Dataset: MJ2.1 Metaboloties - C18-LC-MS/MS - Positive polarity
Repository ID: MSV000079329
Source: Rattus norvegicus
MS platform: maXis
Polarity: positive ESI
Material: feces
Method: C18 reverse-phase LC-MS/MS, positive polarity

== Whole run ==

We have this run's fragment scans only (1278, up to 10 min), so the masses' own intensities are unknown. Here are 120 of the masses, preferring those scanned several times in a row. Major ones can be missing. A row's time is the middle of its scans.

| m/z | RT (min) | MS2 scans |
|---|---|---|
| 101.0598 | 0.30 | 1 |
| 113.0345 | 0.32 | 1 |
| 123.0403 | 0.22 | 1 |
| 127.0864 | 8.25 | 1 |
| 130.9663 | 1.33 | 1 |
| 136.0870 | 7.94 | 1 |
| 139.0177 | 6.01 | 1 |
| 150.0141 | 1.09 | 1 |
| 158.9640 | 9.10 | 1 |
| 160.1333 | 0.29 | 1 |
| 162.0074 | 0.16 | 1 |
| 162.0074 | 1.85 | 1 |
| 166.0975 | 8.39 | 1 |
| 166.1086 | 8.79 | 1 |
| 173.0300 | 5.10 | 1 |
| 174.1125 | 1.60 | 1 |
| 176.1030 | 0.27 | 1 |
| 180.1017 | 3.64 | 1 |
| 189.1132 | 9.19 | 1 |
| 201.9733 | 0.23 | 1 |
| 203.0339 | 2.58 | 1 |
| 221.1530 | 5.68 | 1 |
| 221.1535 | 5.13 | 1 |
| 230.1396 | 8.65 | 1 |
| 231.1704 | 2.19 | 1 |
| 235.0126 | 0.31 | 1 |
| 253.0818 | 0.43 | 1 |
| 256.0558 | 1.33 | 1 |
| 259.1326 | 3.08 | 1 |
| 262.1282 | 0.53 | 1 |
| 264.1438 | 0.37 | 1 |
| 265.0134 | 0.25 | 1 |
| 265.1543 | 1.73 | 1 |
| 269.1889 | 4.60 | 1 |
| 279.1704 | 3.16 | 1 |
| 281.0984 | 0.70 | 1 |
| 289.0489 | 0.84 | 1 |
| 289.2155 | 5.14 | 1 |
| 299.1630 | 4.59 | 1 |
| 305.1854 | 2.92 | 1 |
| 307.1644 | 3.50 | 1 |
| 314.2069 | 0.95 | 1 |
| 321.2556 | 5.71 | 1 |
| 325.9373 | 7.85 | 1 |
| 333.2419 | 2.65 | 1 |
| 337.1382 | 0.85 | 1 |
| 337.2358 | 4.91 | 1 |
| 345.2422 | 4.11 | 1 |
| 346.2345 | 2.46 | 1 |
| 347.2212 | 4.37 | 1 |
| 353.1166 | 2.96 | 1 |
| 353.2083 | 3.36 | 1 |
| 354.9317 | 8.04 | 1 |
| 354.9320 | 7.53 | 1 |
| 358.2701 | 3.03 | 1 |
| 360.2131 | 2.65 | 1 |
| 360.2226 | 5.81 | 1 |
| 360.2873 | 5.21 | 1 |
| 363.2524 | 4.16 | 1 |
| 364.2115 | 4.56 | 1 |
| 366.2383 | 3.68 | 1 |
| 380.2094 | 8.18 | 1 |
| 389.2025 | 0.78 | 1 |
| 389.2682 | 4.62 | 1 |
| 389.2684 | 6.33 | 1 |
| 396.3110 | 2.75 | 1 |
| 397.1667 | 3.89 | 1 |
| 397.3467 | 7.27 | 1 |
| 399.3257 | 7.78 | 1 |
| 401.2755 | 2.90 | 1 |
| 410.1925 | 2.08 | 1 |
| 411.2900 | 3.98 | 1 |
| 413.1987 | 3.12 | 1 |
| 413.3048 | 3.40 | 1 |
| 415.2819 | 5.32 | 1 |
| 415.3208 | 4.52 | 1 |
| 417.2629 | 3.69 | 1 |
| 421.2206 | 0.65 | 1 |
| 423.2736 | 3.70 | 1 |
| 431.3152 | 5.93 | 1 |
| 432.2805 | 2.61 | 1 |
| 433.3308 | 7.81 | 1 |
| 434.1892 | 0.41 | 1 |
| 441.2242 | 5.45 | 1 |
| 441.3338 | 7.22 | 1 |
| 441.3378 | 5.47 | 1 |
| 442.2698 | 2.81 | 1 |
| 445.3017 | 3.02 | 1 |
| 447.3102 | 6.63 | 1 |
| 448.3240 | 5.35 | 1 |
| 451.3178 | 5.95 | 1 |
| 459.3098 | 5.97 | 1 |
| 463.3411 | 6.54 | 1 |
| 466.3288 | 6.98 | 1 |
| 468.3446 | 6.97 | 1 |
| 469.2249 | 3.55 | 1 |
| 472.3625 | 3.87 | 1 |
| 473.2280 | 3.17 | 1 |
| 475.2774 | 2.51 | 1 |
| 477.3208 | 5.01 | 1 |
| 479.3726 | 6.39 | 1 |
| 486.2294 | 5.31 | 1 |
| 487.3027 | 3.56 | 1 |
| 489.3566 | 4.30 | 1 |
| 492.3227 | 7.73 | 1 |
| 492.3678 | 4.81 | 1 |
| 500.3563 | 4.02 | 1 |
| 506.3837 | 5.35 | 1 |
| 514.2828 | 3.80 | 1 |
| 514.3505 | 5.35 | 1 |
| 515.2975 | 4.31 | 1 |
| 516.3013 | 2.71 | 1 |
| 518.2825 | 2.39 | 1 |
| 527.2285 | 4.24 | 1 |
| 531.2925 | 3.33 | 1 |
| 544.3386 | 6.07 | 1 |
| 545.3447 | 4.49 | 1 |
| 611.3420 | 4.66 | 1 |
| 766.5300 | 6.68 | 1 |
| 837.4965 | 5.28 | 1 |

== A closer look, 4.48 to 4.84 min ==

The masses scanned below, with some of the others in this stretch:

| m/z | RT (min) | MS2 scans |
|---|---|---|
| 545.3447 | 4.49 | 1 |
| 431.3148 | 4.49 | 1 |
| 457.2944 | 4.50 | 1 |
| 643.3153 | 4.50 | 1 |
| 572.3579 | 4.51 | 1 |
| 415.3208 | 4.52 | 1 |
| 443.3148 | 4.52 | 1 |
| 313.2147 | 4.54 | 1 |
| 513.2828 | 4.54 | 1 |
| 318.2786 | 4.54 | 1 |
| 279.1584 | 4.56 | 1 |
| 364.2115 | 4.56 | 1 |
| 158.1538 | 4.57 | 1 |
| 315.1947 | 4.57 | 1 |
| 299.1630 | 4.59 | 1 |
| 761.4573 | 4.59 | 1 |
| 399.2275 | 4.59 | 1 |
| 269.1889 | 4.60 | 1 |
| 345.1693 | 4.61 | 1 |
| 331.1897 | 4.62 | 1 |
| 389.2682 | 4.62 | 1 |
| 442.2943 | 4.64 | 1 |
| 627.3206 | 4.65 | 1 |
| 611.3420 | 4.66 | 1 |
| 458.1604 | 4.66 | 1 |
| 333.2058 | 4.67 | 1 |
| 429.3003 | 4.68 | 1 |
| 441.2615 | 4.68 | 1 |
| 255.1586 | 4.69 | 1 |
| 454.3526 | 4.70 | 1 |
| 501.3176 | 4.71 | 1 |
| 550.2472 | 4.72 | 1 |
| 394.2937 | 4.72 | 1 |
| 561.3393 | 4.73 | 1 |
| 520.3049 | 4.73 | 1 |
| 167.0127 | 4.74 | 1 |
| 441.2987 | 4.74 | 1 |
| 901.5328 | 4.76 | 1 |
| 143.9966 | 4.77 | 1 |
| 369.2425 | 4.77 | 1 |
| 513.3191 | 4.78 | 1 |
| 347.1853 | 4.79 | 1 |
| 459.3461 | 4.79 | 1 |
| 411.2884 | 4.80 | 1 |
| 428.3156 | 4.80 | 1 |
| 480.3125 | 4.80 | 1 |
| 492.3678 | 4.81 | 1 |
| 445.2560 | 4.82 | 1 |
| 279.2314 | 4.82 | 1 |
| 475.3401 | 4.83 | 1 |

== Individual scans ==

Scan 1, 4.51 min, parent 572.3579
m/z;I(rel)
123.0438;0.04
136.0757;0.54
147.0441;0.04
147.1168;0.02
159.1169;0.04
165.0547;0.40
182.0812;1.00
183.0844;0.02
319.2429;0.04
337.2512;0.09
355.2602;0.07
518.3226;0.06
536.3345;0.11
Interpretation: Ion C33H50NO7+, likely [M+H]+ of C33H49NO7; structure open. (p = 0.99). Class: Steroids and steroid derivatives.
Peak assignments:
- m/z 319.2429 C24H31+
- m/z 182.0812 C9H12NO3+
- m/z 165.0547 C9H9O3+
- m/z 159.1169 C12H15+
- m/z 147.0441 C9H7O2+
- m/z 136.0757 C8H10NO+
- m/z 123.0438 C7H7O2+

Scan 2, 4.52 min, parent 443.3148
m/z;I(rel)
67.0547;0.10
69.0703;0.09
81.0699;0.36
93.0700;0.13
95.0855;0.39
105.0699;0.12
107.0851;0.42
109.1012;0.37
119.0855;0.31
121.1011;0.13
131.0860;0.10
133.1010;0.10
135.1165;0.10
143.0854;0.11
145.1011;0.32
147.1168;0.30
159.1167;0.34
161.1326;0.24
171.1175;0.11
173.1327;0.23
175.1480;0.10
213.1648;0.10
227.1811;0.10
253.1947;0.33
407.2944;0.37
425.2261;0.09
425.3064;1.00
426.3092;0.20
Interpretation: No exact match. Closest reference: 9-acetyl-17-hydroxy-10,14-dimethyl-20-oxahexacyclo[11.9.0.0<2,10>.0<4,9>.0<14, 19>.0<19,21>]docosane, CC(=O)C12CCCCC1CC1C3CC4OC45CC(O)CCC5(C)C3CCC12C ([M+H]+ 387.2894), shifted by +56.0262 (+C3H4O). 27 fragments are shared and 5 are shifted. So [M+H]+ of C28H42O4. The formula is firmer than the structure.
Peak assignments:
- m/z 425.3064 C28H41O3+ (H2O lost)
- m/z 407.2944 C28H39O2+ (2 H2O lost)
- m/z 213.1648 C16H21+
- m/z 175.1480 C13H19+
- m/z 173.1327 C13H17+
- m/z 171.1175 C13H15+
- m/z 161.1326 C12H17+
- m/z 159.1167 C12H15+
- m/z 147.1168 C11H15+
- m/z 145.1011 C11H13+
- m/z 143.0854 C11H11+
- m/z 135.1165 C10H15+
- m/z 133.1010 C10H13+
- m/z 131.0860 C10H11+
- m/z 121.1011 C9H13+
- m/z 119.0855 C9H11+
- m/z 109.1012 C8H13+
- m/z 107.0851 C8H11+
- m/z 105.0699 C8H9+
- m/z 95.0855 C7H11+
- m/z 93.0700 C7H9+
- m/z 81.0699 C6H9+
- m/z 67.0547 C5H7+

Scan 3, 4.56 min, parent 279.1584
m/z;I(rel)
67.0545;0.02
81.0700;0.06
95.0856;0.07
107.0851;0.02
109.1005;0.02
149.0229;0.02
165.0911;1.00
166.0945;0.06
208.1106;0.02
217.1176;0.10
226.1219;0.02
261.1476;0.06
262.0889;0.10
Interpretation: Tentatively alpha-Cehc, Cc1c(C)c2c(c(C)c1O)CCC(C)(CCC(=O)O)O2 (C16H22O4, [M+H]+). (p = 0.50).
Chance of each structure for C16H22O4 [M+H]+:
- alpha-Cehc, Cc1c(C)c2c(c(C)c1O)CCC(C)(CCC(=O)O)O2: 0.50
- Cc1c(C)c2c(c(C)c1O)CC(CCC(=O)O)C(C)O2: 0.08
- alpha-tocopheronolactone, Cc1c(C)c(O)c(CCC2(C)CCC(=O)O2)c(C)c1O: 0.06
- Cc1c(C)c2c(c(C)c1O)CC(CC(=O)O)C(C)(C)O2: 0.04
- none of these: 0.32
Peak assignments:
- m/z 261.1476 C16H21O3+ (H2O lost)
- m/z 165.0911 C10H13O2+
- m/z 95.0856 C7H11+
- m/z 81.0700 C6H9+

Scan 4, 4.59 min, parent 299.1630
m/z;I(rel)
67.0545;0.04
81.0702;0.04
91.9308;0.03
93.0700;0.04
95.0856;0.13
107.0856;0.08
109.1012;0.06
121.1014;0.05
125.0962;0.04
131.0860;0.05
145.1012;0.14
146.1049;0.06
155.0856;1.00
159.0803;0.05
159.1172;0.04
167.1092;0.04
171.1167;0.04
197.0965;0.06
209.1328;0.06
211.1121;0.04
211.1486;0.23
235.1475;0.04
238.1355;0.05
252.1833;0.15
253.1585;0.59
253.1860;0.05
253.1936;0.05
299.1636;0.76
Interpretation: Ion formula C19H23O3+; adduct and structure open. Possibly formed in the source. (p = 1.00).
Peak assignments:
- m/z 299.1636 C19H23O3+ (precursor)
- m/z 253.1585 C18H21O+ (CH2O2 lost)
- m/z 211.1486 C16H19+ (C3H4O3 lost)
- m/z 211.1121 C15H15O+ (C4H8O2 lost)
- m/z 209.1328 C16H17+ (C3H6O3 lost)
- m/z 197.0965 C14H13O+
- m/z 171.1167 C13H15+
- m/z 159.0803 C11H11O+
- m/z 155.0856 C12H11+
- m/z 145.1012 C11H13+
- m/z 131.0860 C10H11+
- m/z 121.1014 C9H13+
- m/z 109.1012 C8H13+
- m/z 107.0856 C8H11+
- m/z 95.0856 C7H11+
- m/z 81.0702 C6H9+

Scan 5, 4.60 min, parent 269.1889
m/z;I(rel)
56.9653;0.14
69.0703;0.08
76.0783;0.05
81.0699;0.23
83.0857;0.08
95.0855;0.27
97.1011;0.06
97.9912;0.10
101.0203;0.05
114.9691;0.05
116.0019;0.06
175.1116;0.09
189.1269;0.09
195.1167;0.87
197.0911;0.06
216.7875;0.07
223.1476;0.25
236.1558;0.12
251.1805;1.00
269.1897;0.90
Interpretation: Ion formula C19H25O+; adduct and structure open. (p = 0.99).
Peak assignments:
- m/z 269.1897 C19H25O+ (precursor)
- m/z 251.1805 C19H23+ (H2O lost)
- m/z 236.1558 C18H20+•
- m/z 223.1476 C17H19+ (C2H6O lost)
- m/z 195.1167 C15H15+ (C4H10O lost)
- m/z 189.1269 C13H17O+ (C6H8 lost)
- m/z 175.1116 C12H15O+ (C7H10 lost)
- m/z 97.1011 C7H13+
- m/z 95.0855 C7H11+
- m/z 83.0857 C6H11+
- m/z 81.0699 C6H9+
- m/z 69.0703 C5H9+

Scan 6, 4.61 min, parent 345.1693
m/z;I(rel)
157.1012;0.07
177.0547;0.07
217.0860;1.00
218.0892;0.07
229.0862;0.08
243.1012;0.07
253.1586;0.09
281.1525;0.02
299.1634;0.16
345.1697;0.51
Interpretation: Ion formula C20H25O5+; adduct and structure open. (p = 1.00). Class: Prenol lipids.
Peak assignments:
- m/z 345.1697 C20H25O5+ (precursor)
- m/z 299.1634 C19H23O3+ (CH2O2 lost)
- m/z 253.1586 C18H21O+ (C2H4O4 lost)
- m/z 243.1012 C15H15O3+
- m/z 229.0862 C14H13O3+
- m/z 217.0860 C13H13O3+
- m/z 177.0547 C10H9O3+
- m/z 157.1012 C12H13+

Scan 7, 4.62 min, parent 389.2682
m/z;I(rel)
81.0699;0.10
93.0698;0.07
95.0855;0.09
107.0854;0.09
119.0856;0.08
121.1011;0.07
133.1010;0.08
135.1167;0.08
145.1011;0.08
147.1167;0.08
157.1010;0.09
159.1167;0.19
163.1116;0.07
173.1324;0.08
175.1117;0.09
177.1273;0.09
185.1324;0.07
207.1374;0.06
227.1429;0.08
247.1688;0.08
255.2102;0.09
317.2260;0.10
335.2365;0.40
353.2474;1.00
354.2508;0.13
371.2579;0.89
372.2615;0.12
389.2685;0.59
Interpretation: Ion formula C24H37O4+; adduct and structure open. (p = 1.00).
Peak assignments:
- m/z 389.2685 C24H37O4+ (precursor)
- m/z 371.2579 C24H35O3+ (H2O lost)
- m/z 353.2474 C24H33O2+ (2 H2O lost)
- m/z 335.2365 C24H31O+ (3 H2O lost)
- m/z 317.2260 C24H29+
- m/z 255.2102 C19H27+
- m/z 247.1688 C16H23O2+
- m/z 227.1429 C16H19O+
- m/z 207.1374 C13H19O2+
- m/z 185.1324 C14H17+
- m/z 177.1273 C12H17O+
- m/z 175.1117 C12H15O+
- m/z 173.1324 C13H17+
- m/z 163.1116 C11H15O+
- m/z 159.1167 C12H15+
- m/z 157.1010 C12H13+
- m/z 147.1167 C11H15+
- m/z 145.1011 C11H13+
- m/z 135.1167 C10H15+
- m/z 133.1010 C10H13+
- m/z 121.1011 C9H13+
- m/z 119.0856 C9H11+
- m/z 107.0854 C8H11+
- m/z 95.0855 C7H11+
- m/z 93.0698 C7H9+
- m/z 81.0699 C6H9+

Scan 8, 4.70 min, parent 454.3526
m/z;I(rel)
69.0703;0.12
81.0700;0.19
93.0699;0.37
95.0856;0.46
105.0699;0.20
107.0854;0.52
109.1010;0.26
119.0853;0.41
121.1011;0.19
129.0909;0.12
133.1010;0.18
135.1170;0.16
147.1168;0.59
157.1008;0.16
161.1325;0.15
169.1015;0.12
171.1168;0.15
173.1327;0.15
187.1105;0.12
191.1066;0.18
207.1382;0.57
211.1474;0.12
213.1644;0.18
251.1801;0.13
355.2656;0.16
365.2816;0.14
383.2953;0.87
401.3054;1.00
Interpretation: Ion C26H48NO5+, likely [M+NH4]+ of C26H44O5; structure open. (p = 0.86).
Chance of each structure for C26H44O5 [M+NH4]+:
- CCC1C(O)C2C(CCC3(C)C2CC(O)C3C(C)CCC(=O)O)C2(C)CCC(O)CC12: 0.11
- CCC1C(O)C2C3CCC(C(C)CCC(=O)O)C3(C)CC(O)C2C2(C)CCC(O)CC12: 0.09
- none of these: 0.80
Peak assignments:
- m/z 401.3054 C26H41O3+ (2 H2O + NH3 lost)
- m/z 383.2953 C26H39O2+
- m/z 213.1644 C16H21+
- m/z 211.1474 C16H19+
- m/z 207.1382 C13H19O2+
- m/z 191.1066 C12H15O2+
- m/z 173.1327 C13H17+
- m/z 171.1168 C13H15+
- m/z 169.1015 C13H13+
- m/z 161.1325 C12H17+
- m/z 157.1008 C12H13+
- m/z 147.1168 C11H15+
- m/z 135.1170 C10H15+
- m/z 133.1010 C10H13+
- m/z 129.0909 C7H13O2+
- m/z 121.1011 C9H13+
- m/z 119.0853 C9H11+
- m/z 109.1010 C8H13+
- m/z 107.0854 C8H11+
- m/z 105.0699 C8H9+
- m/z 95.0856 C7H11+
- m/z 93.0699 C7H9+
- m/z 81.0700 C6H9+
- m/z 69.0703 C5H9+

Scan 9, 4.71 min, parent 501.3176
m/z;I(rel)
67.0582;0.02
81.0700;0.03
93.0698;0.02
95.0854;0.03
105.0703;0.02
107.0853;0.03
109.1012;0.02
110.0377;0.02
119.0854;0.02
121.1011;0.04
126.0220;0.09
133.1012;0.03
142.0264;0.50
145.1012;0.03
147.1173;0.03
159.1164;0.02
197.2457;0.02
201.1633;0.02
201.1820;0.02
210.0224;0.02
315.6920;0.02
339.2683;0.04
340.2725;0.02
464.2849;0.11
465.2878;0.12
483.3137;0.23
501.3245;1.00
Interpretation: Small ions: 147.1173 C11H15+, 145.1012 C11H13+, 133.1012 C10H13+, 121.1011 C9H13+, 107.0853 C8H11+, 105.0703 C8H9+, 95.0854 C7H11+, 81.0700 C6H9+. No formula scored well. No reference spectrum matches.

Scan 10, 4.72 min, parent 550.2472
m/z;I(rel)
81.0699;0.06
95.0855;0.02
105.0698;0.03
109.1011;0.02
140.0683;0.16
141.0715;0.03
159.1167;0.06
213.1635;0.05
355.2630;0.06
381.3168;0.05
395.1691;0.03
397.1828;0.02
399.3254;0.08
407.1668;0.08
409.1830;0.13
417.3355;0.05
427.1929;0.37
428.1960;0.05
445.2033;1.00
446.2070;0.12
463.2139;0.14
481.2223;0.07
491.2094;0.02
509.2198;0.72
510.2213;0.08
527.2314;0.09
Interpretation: Small ions: 159.1167 C12H15+, 81.0699 C6H9+. No formula scored well. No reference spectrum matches.

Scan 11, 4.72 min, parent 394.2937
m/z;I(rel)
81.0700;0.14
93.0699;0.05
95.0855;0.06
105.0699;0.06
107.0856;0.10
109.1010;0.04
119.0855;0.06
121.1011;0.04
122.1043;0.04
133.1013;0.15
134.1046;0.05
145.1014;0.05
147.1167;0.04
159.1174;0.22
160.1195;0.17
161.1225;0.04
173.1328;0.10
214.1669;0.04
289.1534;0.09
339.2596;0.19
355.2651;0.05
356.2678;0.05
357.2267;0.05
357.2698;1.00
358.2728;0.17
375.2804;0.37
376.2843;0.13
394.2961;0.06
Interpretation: Small ions: 173.1328 C13H17+, 159.1174 C12H15+, 145.1014 C11H13+, 133.1013 C10H13+, 119.0855 C9H11+, 107.0856 C8H11+, 105.0699 C8H9+, 95.0855 C7H11+, 93.0699 C7H9+, 81.0700 C6H9+. No formula scored well. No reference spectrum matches.

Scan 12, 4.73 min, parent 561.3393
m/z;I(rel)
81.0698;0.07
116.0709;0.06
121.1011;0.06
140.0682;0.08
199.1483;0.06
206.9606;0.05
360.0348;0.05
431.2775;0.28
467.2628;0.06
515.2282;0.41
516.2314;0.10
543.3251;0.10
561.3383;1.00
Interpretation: Small ions: 121.1011 C9H13+, 116.0709 C5H10NO2+, 81.0698 C6H9+. No formula scored well. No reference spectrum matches.

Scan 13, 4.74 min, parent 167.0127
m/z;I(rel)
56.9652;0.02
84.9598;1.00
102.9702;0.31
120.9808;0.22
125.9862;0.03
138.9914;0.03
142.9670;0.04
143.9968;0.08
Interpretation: Likely inorganic or metal-containing ion. (p = 0.80)

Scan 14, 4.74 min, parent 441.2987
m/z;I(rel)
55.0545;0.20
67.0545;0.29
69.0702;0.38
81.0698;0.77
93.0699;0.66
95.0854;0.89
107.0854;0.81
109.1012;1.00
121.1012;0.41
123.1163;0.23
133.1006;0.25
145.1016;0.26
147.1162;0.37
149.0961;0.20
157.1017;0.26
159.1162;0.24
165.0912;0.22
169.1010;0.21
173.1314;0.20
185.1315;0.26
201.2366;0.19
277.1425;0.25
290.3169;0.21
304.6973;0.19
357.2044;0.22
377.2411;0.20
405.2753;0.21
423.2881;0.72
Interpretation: Ion formula C28H41O4+; adduct and structure open. (p = 1.00).
Peak assignments:
- m/z 423.2881 C28H39O3+ (H2O lost)
- m/z 277.1425 C16H21O4+
- m/z 169.1010 C13H13+
- m/z 165.0912 C10H13O2+
- m/z 159.1162 C12H15+
- m/z 157.1017 C12H13+
- m/z 149.0961 C10H13O+
- m/z 147.1162 C11H15+
- m/z 145.1016 C11H13+
- m/z 133.1006 C10H13+
- m/z 123.1163 C9H15+
- m/z 121.1012 C9H13+
- m/z 109.1012 C8H13+
- m/z 107.0854 C8H11+
- m/z 95.0854 C7H11+
- m/z 93.0699 C7H9+
- m/z 81.0698 C6H9+
- m/z 69.0702 C5H9+
- m/z 67.0545 C5H7+
- m/z 55.0545 C4H7+

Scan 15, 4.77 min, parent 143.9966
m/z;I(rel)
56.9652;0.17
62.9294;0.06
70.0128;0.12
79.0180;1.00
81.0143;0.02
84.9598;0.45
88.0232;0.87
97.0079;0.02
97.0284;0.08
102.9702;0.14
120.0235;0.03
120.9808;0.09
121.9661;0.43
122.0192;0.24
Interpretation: Small ions: 97.0284 C5H5O2+, 79.0180 C5H3O+. No formula scored well. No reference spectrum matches.

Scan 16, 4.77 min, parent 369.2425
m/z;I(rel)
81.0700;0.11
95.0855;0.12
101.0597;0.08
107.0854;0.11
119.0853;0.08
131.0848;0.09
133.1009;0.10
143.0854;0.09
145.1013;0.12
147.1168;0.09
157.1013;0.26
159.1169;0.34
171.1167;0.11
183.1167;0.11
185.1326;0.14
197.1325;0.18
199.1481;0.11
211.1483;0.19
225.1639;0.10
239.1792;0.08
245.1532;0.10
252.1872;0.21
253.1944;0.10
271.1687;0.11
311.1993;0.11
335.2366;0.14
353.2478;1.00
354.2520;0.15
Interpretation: Tentative composition C24H33O3+. Possibly formed in the source. (p = 0.75).
Peak assignments:
- m/z 311.1993 C21H27O2+ (C3H6O lost)
- m/z 271.1687 C18H23O2+ (C6H10O lost)
- m/z 253.1944 C19H25+
- m/z 252.1872 C19H24+•
- m/z 245.1532 C16H21O2+
- m/z 239.1792 C18H23+
- m/z 225.1639 C17H21+
- m/z 211.1483 C16H19+
- m/z 199.1481 C15H19+
- m/z 197.1325 C15H17+
- m/z 185.1326 C14H17+
- m/z 183.1167 C14H15+
- m/z 171.1167 C13H15+
- m/z 159.1169 C12H15+
- m/z 157.1013 C12H13+
- m/z 147.1168 C11H15+
- m/z 145.1013 C11H13+
- m/z 143.0854 C11H11+
- m/z 133.1009 C10H13+
- m/z 131.0848 C10H11+
- m/z 119.0853 C9H11+
- m/z 107.0854 C8H11+
- m/z 101.0597 C5H9O2+
- m/z 95.0855 C7H11+
- m/z 81.0700 C6H9+

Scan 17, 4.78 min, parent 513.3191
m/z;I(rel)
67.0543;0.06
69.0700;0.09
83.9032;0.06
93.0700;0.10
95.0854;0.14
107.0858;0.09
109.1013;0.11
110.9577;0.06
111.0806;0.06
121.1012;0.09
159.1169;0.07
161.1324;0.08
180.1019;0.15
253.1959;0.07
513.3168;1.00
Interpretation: Tentative composition C29H46NaO6+. This spectrum alone may not be enough to confirm it. (p = 0.69).
Peak assignments:
- m/z 513.3168 C29H46NaO6+ (precursor)
- m/z 253.1959 C19H25+
- m/z 161.1324 C12H17+
- m/z 159.1169 C12H15+
- m/z 121.1012 C9H13+
- m/z 111.0806 C7H11O+
- m/z 109.1013 C8H13+
- m/z 107.0858 C8H11+
- m/z 95.0854 C7H11+
- m/z 93.0700 C7H9+
- m/z 69.0700 C5H9+
- m/z 67.0543 C5H7+

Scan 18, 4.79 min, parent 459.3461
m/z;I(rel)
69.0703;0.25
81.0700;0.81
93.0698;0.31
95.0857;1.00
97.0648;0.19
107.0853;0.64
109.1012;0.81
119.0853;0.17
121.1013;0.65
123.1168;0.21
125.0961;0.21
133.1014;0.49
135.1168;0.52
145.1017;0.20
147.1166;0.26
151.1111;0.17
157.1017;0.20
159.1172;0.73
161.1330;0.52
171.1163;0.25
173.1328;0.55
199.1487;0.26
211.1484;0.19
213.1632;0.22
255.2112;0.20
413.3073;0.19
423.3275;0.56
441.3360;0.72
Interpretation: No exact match. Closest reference: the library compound, CC1CC(C(O)C(C)(C)O)OC2CC3(C)C4(C)CCC5C(C)(C)C(=O)CCC5(C)C4CCC3(O)C12O ([M+H-H2O]+ 489.3575), shifted by -30.0106 (-CH2O). (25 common, 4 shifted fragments) That gives C29H47O4+. The scaffold is a hypothesis.
Peak assignments:
- m/z 441.3360 C29H45O3+ (H2O lost)
- m/z 423.3275 C29H43O2+ (2 H2O lost)
- m/z 255.2112 C19H27+
- m/z 211.1484 C16H19+
- m/z 199.1487 C15H19+
- m/z 173.1328 C13H17+
- m/z 171.1163 C13H15+
- m/z 161.1330 C12H17+
- m/z 159.1172 C12H15+
- m/z 157.1017 C12H13+
- m/z 151.1111 C10H15O+
- m/z 147.1166 C11H15+
- m/z 145.1017 C11H13+
- m/z 135.1168 C10H15+
- m/z 133.1014 C10H13+
- m/z 125.0961 C8H13O+
- m/z 123.1168 C9H15+
- m/z 121.1013 C9H13+
- m/z 119.0853 C9H11+
- m/z 109.1012 C8H13+
- m/z 107.0853 C8H11+
- m/z 97.0648 C6H9O+
- m/z 95.0857 C7H11+
- m/z 93.0698 C7H9+
- m/z 81.0700 C6H9+

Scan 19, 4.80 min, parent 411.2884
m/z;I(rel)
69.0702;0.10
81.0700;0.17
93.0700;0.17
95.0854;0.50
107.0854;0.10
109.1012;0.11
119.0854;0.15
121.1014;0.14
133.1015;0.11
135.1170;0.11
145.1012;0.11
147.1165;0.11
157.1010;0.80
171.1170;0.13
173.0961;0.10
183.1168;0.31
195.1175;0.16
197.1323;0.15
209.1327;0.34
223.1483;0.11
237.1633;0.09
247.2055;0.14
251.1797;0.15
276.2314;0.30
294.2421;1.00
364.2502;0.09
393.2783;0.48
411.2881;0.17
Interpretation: Ion formula C27H39O3+; adduct and structure open. (p = 0.96). Class: Steroids and steroid derivatives.
Peak assignments:
- m/z 411.2881 C27H39O3+ (precursor)
- m/z 393.2783 C27H37O2+ (H2O lost)
- m/z 251.1797 C19H23+
- m/z 247.2055 C17H27O+
- m/z 237.1633 C18H21+
- m/z 223.1483 C17H19+
- m/z 209.1327 C16H17+
- m/z 197.1323 C15H17+
- m/z 195.1175 C15H15+
- m/z 183.1168 C14H15+
- m/z 173.0961 C12H13O+
- m/z 171.1170 C13H15+
- m/z 157.1010 C12H13+
- m/z 147.1165 C11H15+
- m/z 145.1012 C11H13+
- m/z 135.1170 C10H15+
- m/z 133.1015 C10H13+
- m/z 121.1014 C9H13+
- m/z 119.0854 C9H11+
- m/z 109.1012 C8H13+
- m/z 107.0854 C8H11+
- m/z 95.0854 C7H11+
- m/z 93.0700 C7H9+
- m/z 81.0700 C6H9+
- m/z 69.0702 C5H9+

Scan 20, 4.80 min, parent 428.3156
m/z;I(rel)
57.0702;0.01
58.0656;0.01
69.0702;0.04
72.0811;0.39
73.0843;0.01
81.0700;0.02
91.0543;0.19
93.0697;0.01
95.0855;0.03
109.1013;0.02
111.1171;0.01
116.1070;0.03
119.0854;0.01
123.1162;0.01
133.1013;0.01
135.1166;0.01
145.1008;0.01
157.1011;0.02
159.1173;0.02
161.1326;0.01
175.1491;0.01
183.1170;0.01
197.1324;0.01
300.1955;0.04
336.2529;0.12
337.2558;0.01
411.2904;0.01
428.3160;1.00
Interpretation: Ion formula C27H42NO3+; adduct and structure open. (p = 1.00).
Peak assignments:
- m/z 428.3160 C27H42NO3+ (precursor)
- m/z 336.2529 C20H34NO3+ (C7H8 lost)
- m/z 300.1955 C19H26NO2+
- m/z 116.1070 C6H14NO+
- m/z 95.0855 C7H11+
- m/z 91.0543 C7H7+
- m/z 81.0700 C6H9+
- m/z 72.0811 C4H10N+
- m/z 69.0702 C5H9+

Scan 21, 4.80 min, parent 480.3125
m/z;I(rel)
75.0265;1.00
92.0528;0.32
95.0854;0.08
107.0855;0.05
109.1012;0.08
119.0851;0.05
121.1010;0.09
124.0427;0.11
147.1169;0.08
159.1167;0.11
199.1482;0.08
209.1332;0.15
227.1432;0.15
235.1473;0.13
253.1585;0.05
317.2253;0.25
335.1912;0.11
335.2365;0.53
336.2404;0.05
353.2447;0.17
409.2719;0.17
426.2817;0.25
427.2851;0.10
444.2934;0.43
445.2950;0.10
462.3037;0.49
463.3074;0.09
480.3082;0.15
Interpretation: Tentatively CSCCNC(=O)CCC(C)C1CCC2C3C(=O)CC4CC(O)CCC4(C)C3CC(O)C12C or a related isomer (C27H45NO4S, [M+H]+). (p = 0.52). Class: Steroids and steroid derivatives.
Chance of each structure for C27H45NO4S [M+H]+:
- CSCCNC(=O)CCC(C)C1CCC2C3C(=O)CC4CC(O)CCC4(C)C3CC(O)C12C: 0.32
- none of these: 0.68
Peak assignments:
- m/z 462.3037 C27H44NO3S+ (H2O lost)
- m/z 444.2934 C27H42NO2S+ (2 H2O lost)
- m/z 426.2817 C27H40NOS+ (3 H2O lost)
- m/z 335.2365 C24H31O+
- m/z 335.1912 C19H29NO2S+•
- m/z 317.2253 C24H29+
- m/z 253.1585 C18H21O+
- m/z 235.1473 C18H19+
- m/z 227.1432 C16H19O+
- m/z 209.1332 C16H17+
- m/z 199.1482 C15H19+
- m/z 159.1167 C12H15+
- m/z 147.1169 C11H15+
- m/z 124.0427 C3H10NO2S+
- m/z 121.1010 C9H13+
- m/z 119.0851 C9H11+
- m/z 109.1012 C8H13+
- m/z 107.0855 C8H11+
- m/z 95.0854 C7H11+
- m/z 92.0528 C3H10NS+
- m/z 75.0265 C3H7S+

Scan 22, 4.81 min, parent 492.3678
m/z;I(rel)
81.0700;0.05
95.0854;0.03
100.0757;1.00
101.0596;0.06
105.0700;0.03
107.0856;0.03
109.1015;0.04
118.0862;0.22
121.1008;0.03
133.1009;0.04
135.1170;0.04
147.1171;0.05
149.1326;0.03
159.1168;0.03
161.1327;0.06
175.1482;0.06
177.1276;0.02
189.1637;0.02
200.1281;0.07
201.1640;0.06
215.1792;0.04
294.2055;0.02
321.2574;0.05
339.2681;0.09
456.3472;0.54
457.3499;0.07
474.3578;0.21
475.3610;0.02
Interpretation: Likely Val-DCA, CC(C)C(NC(=O)CCC(C)C1CCC2C3CCC4CC(O)CCC4(C)C3CC(O)C12C)C(=O)O or a close isomer (C29H49NO5, [M+H]+). (p = 0.72). Class: Steroids and steroid derivatives.
Peak assignments:
- m/z 474.3578 C29H48NO4+ (H2O lost)
- m/z 456.3472 C29H46NO3+ (2 H2O lost)
- m/z 201.1640 C15H21+
- m/z 200.1281 C10H18NO3+
- m/z 175.1482 C13H19+
- m/z 161.1327 C12H17+
- m/z 147.1171 C11H15+
- m/z 135.1170 C10H15+
- m/z 118.0862 C5H12NO2+
- m/z 101.0596 C5H9O2+
- m/z 100.0757 C5H10NO+
- m/z 81.0700 C6H9+

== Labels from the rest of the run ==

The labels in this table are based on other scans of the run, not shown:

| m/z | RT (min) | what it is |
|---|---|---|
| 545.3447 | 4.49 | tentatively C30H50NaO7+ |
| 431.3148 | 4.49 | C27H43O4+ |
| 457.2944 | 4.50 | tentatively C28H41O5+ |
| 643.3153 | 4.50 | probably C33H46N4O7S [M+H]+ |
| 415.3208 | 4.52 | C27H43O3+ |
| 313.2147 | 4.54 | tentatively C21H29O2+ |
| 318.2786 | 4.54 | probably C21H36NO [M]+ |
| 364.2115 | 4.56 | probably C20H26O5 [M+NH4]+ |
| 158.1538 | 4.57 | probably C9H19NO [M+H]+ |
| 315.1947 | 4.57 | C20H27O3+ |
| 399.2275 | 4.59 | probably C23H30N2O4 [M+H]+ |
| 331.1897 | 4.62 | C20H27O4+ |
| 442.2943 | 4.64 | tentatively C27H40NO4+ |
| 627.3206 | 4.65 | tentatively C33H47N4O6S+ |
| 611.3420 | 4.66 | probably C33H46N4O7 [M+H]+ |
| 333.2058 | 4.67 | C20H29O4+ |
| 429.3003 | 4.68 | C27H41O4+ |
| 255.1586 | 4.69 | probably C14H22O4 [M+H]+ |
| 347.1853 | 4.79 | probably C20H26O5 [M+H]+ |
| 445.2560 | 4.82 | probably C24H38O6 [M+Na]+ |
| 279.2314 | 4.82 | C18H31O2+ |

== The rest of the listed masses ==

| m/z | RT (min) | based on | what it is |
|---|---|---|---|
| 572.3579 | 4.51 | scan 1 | probably C33H49NO7 [M+H]+ |
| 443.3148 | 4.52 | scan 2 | probably C28H42O4 [M+H]+ |
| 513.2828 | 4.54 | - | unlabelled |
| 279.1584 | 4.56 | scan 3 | tentatively alpha-Cehc, C16H22O4 [M+H]+ |
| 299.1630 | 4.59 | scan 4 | C19H23O3+ |
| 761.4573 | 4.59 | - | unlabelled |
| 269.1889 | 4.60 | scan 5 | C19H25O+ |
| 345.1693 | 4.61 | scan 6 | C20H25O5+ |
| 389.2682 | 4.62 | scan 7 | C24H37O4+ |
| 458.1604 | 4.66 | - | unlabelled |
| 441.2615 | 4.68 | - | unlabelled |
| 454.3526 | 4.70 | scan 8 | probably C26H44O5 [M+NH4]+ |
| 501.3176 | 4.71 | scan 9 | unlabelled |
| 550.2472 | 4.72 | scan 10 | unlabelled |
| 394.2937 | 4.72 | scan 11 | unlabelled |
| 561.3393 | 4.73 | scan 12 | unlabelled |
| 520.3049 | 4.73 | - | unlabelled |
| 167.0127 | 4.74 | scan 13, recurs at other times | probably an inorganic or metal-containing ion (perhaps background, or a peak's tail) |
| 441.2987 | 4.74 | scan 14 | C28H41O4+ |
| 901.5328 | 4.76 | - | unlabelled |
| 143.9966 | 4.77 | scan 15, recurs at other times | unlabelled (perhaps background, or a peak's tail) |
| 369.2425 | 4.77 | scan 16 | tentatively C24H33O3+ |
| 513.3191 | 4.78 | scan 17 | tentatively C29H46NaO6+ |
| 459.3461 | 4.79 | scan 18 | C29H47O4+ |
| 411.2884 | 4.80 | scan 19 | C27H39O3+ |
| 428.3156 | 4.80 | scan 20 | C27H42NO3+ |
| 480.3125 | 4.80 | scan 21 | tentatively CSCCNC(=O)CCC(C)C1CCC2C3C(=O)CC4CC(O)CCC4(C)C3CC(O)C12C or an isomer, C27H45NO4S [M+H]+ |
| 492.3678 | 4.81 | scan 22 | likely Val-DCA or an isomer, C29H49NO5 [M+H]+ |
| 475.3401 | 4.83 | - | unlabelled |